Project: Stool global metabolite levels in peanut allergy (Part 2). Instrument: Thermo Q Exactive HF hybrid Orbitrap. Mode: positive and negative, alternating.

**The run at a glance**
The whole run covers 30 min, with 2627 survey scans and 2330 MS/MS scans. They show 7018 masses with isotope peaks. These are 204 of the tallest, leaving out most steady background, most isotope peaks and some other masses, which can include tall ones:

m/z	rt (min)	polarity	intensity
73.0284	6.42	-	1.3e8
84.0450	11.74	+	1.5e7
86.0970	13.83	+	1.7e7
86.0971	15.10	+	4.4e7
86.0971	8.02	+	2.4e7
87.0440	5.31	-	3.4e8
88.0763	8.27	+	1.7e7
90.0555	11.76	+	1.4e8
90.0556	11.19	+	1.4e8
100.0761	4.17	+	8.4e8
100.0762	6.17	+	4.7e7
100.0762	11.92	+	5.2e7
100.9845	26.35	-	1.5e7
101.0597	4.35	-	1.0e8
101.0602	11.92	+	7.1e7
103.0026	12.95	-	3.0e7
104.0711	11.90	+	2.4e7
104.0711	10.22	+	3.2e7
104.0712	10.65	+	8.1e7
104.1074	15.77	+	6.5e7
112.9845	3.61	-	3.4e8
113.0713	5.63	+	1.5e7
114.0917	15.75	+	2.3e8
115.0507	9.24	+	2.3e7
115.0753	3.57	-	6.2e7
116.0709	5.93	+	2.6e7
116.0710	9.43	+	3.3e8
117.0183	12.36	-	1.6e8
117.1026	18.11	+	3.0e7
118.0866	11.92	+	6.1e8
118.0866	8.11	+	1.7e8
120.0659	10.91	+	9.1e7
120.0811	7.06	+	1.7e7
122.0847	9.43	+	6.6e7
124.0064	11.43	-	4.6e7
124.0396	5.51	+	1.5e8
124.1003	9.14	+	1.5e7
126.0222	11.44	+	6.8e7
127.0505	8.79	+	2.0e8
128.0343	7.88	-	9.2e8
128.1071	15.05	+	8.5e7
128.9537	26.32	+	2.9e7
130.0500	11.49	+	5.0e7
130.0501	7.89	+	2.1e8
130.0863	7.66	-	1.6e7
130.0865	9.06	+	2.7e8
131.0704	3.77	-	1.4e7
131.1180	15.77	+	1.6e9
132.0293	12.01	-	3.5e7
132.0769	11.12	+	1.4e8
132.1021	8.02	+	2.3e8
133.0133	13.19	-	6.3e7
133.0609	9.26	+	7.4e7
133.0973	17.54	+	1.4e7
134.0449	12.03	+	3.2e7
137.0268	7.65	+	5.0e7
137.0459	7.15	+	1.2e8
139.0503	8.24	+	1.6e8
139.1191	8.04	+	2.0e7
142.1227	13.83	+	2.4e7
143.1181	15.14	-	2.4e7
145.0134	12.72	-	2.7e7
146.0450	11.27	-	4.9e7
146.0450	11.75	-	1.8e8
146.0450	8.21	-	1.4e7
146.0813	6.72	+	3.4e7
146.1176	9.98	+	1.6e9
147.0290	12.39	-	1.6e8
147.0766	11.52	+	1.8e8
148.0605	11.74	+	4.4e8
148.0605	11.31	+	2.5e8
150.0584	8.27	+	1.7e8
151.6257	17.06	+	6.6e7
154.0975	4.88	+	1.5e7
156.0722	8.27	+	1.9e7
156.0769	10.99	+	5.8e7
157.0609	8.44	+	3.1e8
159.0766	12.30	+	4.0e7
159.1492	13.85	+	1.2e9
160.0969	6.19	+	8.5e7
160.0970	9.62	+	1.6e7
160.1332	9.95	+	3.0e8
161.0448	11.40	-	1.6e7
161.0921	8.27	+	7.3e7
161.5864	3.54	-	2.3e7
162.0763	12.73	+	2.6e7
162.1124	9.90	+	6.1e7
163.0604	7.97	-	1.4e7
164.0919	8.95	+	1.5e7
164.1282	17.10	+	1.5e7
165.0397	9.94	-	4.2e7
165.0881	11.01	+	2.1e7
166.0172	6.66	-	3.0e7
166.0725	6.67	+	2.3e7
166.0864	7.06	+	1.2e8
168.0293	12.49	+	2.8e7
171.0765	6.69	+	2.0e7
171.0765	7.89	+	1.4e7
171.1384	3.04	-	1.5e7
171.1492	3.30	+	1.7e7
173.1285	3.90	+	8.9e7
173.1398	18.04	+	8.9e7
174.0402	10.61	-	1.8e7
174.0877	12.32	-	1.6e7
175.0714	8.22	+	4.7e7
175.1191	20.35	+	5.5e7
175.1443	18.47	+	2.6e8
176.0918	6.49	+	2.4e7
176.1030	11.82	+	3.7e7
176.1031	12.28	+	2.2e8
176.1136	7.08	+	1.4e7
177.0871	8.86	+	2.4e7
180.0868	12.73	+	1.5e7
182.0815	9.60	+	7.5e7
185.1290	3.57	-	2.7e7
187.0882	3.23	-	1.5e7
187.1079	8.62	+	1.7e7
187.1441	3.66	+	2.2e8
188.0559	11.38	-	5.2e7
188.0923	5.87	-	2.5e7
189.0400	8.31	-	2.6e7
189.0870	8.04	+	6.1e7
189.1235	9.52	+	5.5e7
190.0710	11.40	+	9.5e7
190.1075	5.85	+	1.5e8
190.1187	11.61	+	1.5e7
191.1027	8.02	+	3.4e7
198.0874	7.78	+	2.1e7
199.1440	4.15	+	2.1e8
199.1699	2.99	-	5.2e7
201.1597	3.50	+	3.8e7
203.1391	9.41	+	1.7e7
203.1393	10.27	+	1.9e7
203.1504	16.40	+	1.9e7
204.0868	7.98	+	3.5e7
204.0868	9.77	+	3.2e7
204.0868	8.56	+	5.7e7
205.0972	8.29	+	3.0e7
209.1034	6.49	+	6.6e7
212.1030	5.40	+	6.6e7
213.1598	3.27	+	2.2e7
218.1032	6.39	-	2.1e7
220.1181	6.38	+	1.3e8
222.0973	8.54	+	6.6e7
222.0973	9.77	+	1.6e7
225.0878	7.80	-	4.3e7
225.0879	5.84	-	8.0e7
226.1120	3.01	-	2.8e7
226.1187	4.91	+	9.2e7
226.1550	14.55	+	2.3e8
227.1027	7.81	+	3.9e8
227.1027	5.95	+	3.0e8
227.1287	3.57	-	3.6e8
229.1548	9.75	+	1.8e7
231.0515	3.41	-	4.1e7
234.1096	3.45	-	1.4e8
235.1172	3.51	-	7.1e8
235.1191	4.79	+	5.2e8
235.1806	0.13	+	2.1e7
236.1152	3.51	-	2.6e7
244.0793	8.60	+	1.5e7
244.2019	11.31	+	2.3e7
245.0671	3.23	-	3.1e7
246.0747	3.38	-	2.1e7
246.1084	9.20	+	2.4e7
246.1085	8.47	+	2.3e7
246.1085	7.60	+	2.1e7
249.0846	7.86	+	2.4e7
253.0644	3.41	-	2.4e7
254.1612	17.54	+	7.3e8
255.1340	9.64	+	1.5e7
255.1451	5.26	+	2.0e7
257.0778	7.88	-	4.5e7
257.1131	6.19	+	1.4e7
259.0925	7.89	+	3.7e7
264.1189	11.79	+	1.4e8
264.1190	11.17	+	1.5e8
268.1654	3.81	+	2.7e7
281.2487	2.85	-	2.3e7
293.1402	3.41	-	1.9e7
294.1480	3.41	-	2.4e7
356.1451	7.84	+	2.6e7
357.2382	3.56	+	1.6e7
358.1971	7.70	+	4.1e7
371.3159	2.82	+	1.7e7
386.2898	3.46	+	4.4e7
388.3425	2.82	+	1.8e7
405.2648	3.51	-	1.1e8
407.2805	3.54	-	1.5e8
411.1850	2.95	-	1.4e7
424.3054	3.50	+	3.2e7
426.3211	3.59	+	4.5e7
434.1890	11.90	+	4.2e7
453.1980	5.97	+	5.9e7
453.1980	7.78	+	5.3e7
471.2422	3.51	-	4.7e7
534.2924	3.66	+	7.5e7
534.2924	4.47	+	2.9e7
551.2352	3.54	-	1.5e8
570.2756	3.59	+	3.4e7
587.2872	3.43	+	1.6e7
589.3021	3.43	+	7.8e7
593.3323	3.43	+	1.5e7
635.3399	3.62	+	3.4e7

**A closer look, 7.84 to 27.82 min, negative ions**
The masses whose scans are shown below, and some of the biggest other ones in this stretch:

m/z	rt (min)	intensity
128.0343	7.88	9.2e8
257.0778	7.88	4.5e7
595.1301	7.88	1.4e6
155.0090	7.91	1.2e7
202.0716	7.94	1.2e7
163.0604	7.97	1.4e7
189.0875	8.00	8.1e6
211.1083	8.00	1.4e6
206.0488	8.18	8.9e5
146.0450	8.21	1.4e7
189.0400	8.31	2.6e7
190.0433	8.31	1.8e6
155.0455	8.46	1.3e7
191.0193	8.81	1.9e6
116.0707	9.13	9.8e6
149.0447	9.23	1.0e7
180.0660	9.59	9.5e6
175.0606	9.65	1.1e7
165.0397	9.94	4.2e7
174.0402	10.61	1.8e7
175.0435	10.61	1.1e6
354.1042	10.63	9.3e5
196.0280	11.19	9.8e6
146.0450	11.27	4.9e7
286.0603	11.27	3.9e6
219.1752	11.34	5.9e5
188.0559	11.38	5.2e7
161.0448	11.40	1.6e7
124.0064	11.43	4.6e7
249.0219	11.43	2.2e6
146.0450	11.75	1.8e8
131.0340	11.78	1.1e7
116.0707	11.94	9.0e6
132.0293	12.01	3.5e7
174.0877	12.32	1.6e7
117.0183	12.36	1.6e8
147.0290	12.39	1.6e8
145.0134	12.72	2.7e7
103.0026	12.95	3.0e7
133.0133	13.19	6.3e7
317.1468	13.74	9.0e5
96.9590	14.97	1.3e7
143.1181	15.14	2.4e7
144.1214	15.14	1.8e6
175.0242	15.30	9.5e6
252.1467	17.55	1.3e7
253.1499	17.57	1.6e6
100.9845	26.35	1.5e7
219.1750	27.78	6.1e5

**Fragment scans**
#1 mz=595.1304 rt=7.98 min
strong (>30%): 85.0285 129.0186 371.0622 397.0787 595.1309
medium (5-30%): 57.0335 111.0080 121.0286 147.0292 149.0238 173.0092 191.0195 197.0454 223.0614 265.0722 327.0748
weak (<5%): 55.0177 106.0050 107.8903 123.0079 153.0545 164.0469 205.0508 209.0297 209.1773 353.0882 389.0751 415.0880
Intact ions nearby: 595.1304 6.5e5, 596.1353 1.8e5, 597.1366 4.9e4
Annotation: Candidate ion formulas, none certain: C31H23N4O7S-, score 0.08.

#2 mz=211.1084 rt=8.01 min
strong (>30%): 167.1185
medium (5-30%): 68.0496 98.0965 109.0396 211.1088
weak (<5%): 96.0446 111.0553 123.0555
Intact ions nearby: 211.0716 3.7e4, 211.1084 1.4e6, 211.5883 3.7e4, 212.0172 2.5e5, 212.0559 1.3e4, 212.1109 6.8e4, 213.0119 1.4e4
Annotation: Candidate ion formulas, none certain: C10H15N2O3-, score 0.53. Top candidate: [M-H]- of C10H16N2O3. Precursor loses CO2 to 167.1185.

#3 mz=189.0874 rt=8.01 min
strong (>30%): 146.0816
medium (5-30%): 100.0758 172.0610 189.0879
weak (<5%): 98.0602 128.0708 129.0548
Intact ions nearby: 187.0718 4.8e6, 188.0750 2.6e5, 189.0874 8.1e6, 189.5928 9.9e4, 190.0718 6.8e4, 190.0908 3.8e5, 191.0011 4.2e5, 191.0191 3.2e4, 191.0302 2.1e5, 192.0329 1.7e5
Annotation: Precursor loses NH3 to 172.0610, HNCO to 146.0816.

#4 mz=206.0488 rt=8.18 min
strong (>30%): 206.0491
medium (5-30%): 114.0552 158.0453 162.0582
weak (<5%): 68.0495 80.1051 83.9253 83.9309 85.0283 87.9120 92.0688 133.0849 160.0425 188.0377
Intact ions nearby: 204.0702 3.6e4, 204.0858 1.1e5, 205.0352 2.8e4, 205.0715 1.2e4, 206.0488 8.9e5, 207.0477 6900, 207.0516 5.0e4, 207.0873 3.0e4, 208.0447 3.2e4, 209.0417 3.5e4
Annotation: Precursor loses CO2 to 162.0582, CH2O2 to 160.0425, CH4S to 158.0453.

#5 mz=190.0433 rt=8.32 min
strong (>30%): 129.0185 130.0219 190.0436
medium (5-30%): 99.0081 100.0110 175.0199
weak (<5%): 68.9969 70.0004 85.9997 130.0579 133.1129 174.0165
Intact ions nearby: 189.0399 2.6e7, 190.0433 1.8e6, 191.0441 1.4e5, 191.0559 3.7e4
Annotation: Precursor loses C2H4O2 to 130.0219.

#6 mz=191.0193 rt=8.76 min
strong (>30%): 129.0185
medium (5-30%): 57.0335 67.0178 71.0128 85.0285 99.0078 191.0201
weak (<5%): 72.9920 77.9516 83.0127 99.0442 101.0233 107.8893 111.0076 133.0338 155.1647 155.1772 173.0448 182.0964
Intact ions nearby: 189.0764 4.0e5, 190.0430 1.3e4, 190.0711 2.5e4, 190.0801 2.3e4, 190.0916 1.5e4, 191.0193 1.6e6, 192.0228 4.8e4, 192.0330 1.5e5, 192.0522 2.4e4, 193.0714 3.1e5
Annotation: Best ion formula, uncertain: C6H7O7-. This spectrum alone may not be enough to confirm it.

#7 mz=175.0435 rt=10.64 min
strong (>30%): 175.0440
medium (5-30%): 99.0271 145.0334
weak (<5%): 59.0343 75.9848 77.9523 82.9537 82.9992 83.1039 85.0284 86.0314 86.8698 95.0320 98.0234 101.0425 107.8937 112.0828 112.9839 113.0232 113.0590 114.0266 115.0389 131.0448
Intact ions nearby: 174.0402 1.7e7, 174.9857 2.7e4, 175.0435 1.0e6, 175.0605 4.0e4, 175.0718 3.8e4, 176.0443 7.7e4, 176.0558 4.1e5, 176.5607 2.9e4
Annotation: Best ion formula, uncertain: C7H11O3S-.

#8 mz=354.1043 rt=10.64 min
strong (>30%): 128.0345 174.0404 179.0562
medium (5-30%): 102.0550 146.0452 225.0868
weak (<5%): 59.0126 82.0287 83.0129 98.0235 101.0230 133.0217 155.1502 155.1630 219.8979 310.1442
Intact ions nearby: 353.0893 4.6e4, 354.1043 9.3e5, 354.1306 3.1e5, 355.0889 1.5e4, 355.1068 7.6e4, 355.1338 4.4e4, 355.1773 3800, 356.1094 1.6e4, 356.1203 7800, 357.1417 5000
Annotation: Best ion formula, uncertain: C12H20NO11-. (p = 0.76).
Peak formulas, by exact mass: 128.0345 C5H6NO3-; 146.0452 C5H8NO4-; 174.0404 C6H8NO5-; 179.0562 C6H11O6-

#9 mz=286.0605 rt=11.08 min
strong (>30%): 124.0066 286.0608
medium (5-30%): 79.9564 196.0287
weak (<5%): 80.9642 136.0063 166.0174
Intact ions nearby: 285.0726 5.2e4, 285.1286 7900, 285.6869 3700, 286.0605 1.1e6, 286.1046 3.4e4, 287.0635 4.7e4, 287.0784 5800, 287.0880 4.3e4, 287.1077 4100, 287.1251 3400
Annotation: Best ion formula, uncertain: C8H16NO8S-. This ion alone may not settle the call.

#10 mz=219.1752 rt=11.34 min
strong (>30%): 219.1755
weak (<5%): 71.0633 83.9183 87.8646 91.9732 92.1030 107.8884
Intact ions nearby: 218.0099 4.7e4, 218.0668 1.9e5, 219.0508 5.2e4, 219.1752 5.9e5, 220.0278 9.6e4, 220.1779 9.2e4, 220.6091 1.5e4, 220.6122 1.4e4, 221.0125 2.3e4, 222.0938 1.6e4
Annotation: Best ion formula, uncertain: C15H23O-.

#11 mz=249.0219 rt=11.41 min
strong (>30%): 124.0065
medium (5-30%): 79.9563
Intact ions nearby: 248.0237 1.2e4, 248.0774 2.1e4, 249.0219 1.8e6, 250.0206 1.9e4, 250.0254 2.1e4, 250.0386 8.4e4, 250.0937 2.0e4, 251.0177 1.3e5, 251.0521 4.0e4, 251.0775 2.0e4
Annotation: Best ion formula, uncertain: C4H13N2O6S2-.

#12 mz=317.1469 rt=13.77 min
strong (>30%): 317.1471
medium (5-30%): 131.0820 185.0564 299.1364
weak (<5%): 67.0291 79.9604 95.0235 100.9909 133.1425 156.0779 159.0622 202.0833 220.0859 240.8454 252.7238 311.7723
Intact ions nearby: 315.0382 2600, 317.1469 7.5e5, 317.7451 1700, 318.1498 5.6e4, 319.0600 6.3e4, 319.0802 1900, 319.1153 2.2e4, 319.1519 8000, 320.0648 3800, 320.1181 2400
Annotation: Best ion formula, uncertain: C12H21N4O6-. This ion alone may not settle the call. (p = 0.84).
Peak formulas, by exact mass: 131.0820 C5H11N2O2-; 156.0779 C6H10N3O2-; 185.0564 C7H9N2O4-; 202.0833 C7H12N3O4-; 299.1364 C12H19N4O5- (loss of H2O); 317.1471 C12H21N4O6- precursor

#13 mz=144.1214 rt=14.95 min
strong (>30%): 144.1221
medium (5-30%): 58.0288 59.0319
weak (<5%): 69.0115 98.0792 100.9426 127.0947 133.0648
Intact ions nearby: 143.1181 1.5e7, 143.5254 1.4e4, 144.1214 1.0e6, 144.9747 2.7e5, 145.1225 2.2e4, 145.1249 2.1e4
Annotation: Precursor loses NH3 to 127.0947, C2H6O to 98.0792.

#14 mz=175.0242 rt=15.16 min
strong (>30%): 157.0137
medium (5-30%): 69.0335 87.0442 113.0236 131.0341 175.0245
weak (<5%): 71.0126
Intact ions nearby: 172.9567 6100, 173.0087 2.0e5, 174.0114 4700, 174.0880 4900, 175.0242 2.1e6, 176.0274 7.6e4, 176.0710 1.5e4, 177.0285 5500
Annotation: Best ion formula, uncertain: C6H7O6-. This spectrum alone may not be enough to confirm it. (p = 0.68).
Peak formulas, by exact mass: 157.0137 C6H5O5- (loss of H2O); 175.0245 C6H7O6- precursor

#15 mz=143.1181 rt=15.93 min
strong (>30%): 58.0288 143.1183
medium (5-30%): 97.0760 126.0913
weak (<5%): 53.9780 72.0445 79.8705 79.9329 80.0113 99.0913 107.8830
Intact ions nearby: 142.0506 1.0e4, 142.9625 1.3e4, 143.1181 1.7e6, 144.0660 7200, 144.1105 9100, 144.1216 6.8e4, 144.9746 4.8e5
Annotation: Precursor loses NH3 to 126.0913, C2H6O to 97.0760.

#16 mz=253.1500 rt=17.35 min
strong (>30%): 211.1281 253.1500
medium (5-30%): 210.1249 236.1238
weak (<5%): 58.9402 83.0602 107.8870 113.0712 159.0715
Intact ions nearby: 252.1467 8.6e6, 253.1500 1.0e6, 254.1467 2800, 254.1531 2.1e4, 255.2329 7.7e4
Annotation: Candidate ion formulas, none certain: C12H21N4S-, score 0.86. Top candidate: [M-H]- of C12H22N4S. Under C12H21N4S-: fragments: 236.1238 C12H18N3S-, 211.1281 C11H19N2S-. Precursor loses NH3 to 236.1238.

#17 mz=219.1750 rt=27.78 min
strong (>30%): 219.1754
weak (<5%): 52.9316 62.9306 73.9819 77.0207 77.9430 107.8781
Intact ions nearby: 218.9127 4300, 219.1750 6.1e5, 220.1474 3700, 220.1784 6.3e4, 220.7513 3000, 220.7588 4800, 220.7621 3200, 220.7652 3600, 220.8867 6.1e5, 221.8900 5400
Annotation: Best ion formula, uncertain: C15H23O-. A better scan would help confirm this.

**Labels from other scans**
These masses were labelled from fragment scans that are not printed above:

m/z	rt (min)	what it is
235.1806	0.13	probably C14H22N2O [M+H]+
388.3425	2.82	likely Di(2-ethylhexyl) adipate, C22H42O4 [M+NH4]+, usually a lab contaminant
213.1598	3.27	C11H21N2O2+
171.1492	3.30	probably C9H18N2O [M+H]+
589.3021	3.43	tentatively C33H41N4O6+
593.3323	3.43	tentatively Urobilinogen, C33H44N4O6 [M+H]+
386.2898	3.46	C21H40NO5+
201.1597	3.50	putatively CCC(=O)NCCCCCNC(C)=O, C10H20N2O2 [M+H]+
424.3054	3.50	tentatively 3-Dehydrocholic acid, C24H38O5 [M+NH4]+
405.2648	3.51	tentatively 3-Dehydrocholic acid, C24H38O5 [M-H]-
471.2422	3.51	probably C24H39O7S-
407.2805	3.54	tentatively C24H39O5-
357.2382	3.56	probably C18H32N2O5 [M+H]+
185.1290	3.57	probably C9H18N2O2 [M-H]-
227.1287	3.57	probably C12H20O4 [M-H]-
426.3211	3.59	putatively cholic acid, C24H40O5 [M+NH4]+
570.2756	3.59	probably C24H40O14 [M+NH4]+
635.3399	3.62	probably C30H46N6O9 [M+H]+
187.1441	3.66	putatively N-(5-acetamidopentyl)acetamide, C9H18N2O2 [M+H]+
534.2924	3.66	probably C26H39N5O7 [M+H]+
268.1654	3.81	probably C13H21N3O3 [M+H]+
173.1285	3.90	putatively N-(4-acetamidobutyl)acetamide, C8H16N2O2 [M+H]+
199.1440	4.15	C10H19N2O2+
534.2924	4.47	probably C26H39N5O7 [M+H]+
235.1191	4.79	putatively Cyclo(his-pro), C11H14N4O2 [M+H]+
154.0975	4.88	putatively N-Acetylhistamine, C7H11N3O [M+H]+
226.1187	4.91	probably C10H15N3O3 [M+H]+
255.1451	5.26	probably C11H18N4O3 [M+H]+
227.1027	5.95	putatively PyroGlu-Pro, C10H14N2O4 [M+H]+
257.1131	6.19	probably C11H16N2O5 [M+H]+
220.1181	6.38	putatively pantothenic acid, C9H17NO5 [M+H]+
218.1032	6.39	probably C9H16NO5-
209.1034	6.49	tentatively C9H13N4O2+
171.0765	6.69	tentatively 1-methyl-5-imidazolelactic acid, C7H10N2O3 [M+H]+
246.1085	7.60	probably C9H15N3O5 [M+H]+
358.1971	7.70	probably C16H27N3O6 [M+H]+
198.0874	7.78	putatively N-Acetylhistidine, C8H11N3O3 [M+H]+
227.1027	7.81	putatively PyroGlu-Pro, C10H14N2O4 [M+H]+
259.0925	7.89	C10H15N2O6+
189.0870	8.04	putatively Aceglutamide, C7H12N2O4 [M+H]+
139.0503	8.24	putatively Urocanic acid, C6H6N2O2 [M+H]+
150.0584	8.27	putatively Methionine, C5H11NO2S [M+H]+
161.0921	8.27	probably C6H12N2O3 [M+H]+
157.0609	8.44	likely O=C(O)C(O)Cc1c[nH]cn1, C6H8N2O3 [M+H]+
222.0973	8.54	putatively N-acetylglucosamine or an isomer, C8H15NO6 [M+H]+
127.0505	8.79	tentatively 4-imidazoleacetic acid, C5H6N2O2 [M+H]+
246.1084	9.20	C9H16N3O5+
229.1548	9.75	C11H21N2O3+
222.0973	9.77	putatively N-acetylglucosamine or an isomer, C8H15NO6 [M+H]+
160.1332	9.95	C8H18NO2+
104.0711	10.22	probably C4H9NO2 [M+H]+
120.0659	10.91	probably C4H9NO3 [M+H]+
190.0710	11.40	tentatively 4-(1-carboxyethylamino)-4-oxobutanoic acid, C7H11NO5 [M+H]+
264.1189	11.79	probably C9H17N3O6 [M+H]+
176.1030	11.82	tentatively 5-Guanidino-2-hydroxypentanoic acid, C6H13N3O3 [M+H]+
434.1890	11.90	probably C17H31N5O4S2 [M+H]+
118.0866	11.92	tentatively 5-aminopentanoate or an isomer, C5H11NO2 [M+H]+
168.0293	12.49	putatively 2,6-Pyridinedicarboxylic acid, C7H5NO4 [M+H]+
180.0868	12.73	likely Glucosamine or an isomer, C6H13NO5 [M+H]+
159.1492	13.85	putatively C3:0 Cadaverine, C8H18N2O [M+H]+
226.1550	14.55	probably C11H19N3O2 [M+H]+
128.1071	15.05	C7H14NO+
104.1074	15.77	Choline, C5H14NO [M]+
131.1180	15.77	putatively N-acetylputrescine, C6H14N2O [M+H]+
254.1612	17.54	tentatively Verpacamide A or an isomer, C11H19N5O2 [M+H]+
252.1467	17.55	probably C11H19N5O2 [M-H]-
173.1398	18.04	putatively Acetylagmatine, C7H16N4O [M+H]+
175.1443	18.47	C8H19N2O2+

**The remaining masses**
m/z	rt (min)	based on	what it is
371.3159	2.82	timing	probably [M+H]+ of the molecule that gives 388.3425 (likely Di(2-ethylhexyl) adipate), usually a lab contaminant
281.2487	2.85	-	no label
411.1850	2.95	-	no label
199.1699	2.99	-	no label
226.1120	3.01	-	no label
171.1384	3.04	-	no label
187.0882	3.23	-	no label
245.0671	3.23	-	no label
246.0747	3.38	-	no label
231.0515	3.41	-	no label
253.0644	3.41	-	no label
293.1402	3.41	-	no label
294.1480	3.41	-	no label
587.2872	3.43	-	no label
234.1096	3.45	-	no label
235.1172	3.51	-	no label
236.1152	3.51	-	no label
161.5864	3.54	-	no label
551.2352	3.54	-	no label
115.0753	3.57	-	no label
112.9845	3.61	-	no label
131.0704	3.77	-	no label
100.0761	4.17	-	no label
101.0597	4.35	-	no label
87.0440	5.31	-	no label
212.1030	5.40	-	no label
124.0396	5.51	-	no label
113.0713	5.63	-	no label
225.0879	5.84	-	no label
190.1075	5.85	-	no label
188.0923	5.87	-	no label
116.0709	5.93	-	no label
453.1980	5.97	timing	probably [2M+H]+ of the molecule that gives 227.1027 (putatively PyroGlu-Pro)
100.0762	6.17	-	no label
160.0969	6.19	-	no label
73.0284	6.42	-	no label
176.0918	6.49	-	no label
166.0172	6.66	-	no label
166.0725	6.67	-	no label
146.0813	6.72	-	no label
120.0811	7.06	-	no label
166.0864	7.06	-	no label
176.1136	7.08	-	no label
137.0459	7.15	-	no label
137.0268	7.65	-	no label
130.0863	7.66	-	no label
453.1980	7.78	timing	probably [2M+H]+ of the molecule that gives 227.1027 (putatively PyroGlu-Pro)
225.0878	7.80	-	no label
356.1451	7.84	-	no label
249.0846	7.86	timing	probably [M+Na]+ of the molecule that gives 227.1027 (putatively PyroGlu-Pro)
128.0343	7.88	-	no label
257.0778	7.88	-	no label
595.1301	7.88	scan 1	no label
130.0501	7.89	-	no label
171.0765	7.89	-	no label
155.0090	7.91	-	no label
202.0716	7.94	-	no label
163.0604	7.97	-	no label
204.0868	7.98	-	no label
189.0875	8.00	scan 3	no label
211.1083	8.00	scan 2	no label
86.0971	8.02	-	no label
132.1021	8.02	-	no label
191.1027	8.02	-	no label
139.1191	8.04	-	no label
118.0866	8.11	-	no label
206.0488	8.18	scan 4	no label
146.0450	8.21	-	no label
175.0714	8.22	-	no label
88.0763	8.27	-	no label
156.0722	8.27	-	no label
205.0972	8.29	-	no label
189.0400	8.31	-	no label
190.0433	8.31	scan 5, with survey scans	probably an isotope peak of 189.0400
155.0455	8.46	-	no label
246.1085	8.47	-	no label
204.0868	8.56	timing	probably [M+H-H2O]+ of the molecule that gives 222.0973 (putatively N-acetylglucosamine or an isomer)
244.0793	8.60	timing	probably [M+Na]+ of the molecule that gives 222.0973 (putatively N-acetylglucosamine or an isomer)
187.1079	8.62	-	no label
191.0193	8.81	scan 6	tentatively C6H7O7-
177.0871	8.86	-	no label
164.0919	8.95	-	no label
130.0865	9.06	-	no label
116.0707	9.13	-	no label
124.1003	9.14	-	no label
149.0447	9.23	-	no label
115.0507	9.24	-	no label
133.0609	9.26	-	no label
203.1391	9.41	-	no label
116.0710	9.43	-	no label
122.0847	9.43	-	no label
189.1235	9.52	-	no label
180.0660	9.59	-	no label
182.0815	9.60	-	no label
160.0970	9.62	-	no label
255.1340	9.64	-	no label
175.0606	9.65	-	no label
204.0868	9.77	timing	probably [M+H-H2O]+ of the molecule that gives 222.0973 (putatively N-acetylglucosamine or an isomer)
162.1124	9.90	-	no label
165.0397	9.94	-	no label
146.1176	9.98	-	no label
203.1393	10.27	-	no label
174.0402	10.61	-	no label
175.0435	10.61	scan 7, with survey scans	probably an isotope peak of 174.0402, and not the ion that its scan alone suggests
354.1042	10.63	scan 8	tentatively C12H20NO11-
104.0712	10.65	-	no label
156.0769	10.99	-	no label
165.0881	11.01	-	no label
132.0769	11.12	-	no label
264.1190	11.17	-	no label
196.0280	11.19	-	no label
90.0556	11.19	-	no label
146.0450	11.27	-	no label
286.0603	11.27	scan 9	tentatively C8H16NO8S-
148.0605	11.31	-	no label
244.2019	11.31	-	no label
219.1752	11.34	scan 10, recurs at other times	tentatively C15H23O- (perhaps background, or a peak's tail)
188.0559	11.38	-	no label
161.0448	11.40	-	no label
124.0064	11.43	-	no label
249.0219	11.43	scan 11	tentatively C4H13N2O6S2-
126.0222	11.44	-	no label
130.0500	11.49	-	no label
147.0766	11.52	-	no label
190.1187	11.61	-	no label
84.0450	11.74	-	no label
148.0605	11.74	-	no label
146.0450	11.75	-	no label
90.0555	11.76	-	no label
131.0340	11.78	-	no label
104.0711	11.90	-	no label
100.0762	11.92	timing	probably [M+H-H2O]+ of the molecule that gives 118.0866 (tentatively 5-aminopentanoate or an isomer)
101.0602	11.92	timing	probably [M+H-NH3]+ of the molecule that gives 118.0866 (tentatively 5-aminopentanoate or an isomer)
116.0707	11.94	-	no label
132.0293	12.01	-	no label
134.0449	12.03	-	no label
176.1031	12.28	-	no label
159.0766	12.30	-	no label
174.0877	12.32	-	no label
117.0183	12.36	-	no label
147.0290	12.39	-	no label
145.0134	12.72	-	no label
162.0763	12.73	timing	probably [M+H-H2O]+ of the molecule that gives 180.0868 (likely Glucosamine or an isomer)
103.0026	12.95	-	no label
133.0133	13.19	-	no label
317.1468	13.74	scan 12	tentatively C12H21N4O6-
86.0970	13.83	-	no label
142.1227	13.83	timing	probably [M+H-NH3]+ of the molecule that gives 159.1492 (putatively C3:0 Cadaverine)
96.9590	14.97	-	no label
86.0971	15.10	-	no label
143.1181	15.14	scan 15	no label
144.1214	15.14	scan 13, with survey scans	probably an isotope peak of 143.1181
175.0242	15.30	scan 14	tentatively C6H7O6-
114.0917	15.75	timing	probably [M+H-NH3]+ of the molecule that gives 131.1180 (putatively N-acetylputrescine)
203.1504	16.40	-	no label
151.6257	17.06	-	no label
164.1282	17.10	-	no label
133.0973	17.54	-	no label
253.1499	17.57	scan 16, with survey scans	probably an isotope peak of 252.1467
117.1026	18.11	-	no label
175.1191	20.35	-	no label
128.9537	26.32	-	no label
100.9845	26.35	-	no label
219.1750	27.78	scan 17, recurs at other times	tentatively C15H23O- (perhaps background, or a peak's tail)

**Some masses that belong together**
- At 2.82 min, 2 masses probably come from one molecule, likely Di(2-ethylhexyl) adipate (C22H42O4), usually a lab contaminant: 388.3425 [M+NH4]+ and 371.3159 [M+H]+.
- At 5.95 min, 2 masses probably come from one molecule, putatively PyroGlu-Pro (C10H14N2O4): 227.1027 [M+H]+ and 453.1980 [2M+H]+.
- At 7.81 min, 3 masses probably come from one molecule, putatively PyroGlu-Pro (C10H14N2O4): 227.1027 [M+H]+, 249.0846 [M+Na]+ and 453.1980 [2M+H]+.
- At 8.54 min, 3 masses probably come from one molecule, putatively N-acetylglucosamine or an isomer (C8H15NO6): 222.0973 [M+H]+, 244.0793 [M+Na]+ and 204.0868 [M+H-H2O]+.
- At 9.77 min, 2 masses probably come from one molecule, putatively N-acetylglucosamine or an isomer (C8H15NO6): 222.0973 [M+H]+ and 204.0868 [M+H-H2O]+.
- At 11.92 min, 3 masses probably come from one molecule, tentatively 5-aminopentanoate or an isomer (C5H11NO2): 118.0866 [M+H]+, 100.0762 [M+H-H2O]+ and 101.0602 [M+H-NH3]+.
- At 12.73 min, 2 masses probably come from one molecule, likely Glucosamine or an isomer (C6H13NO5): 180.0868 [M+H]+ and 162.0763 [M+H-H2O]+.
- At 13.85 min, 2 masses probably come from one molecule, putatively C3:0 Cadaverine (C8H18N2O): 159.1492 [M+H]+ and 142.1227 [M+H-NH3]+.
- At 15.77 min, 2 masses probably come from one molecule, putatively N-acetylputrescine (C6H14N2O): 131.1180 [M+H]+ and 114.0917 [M+H-NH3]+.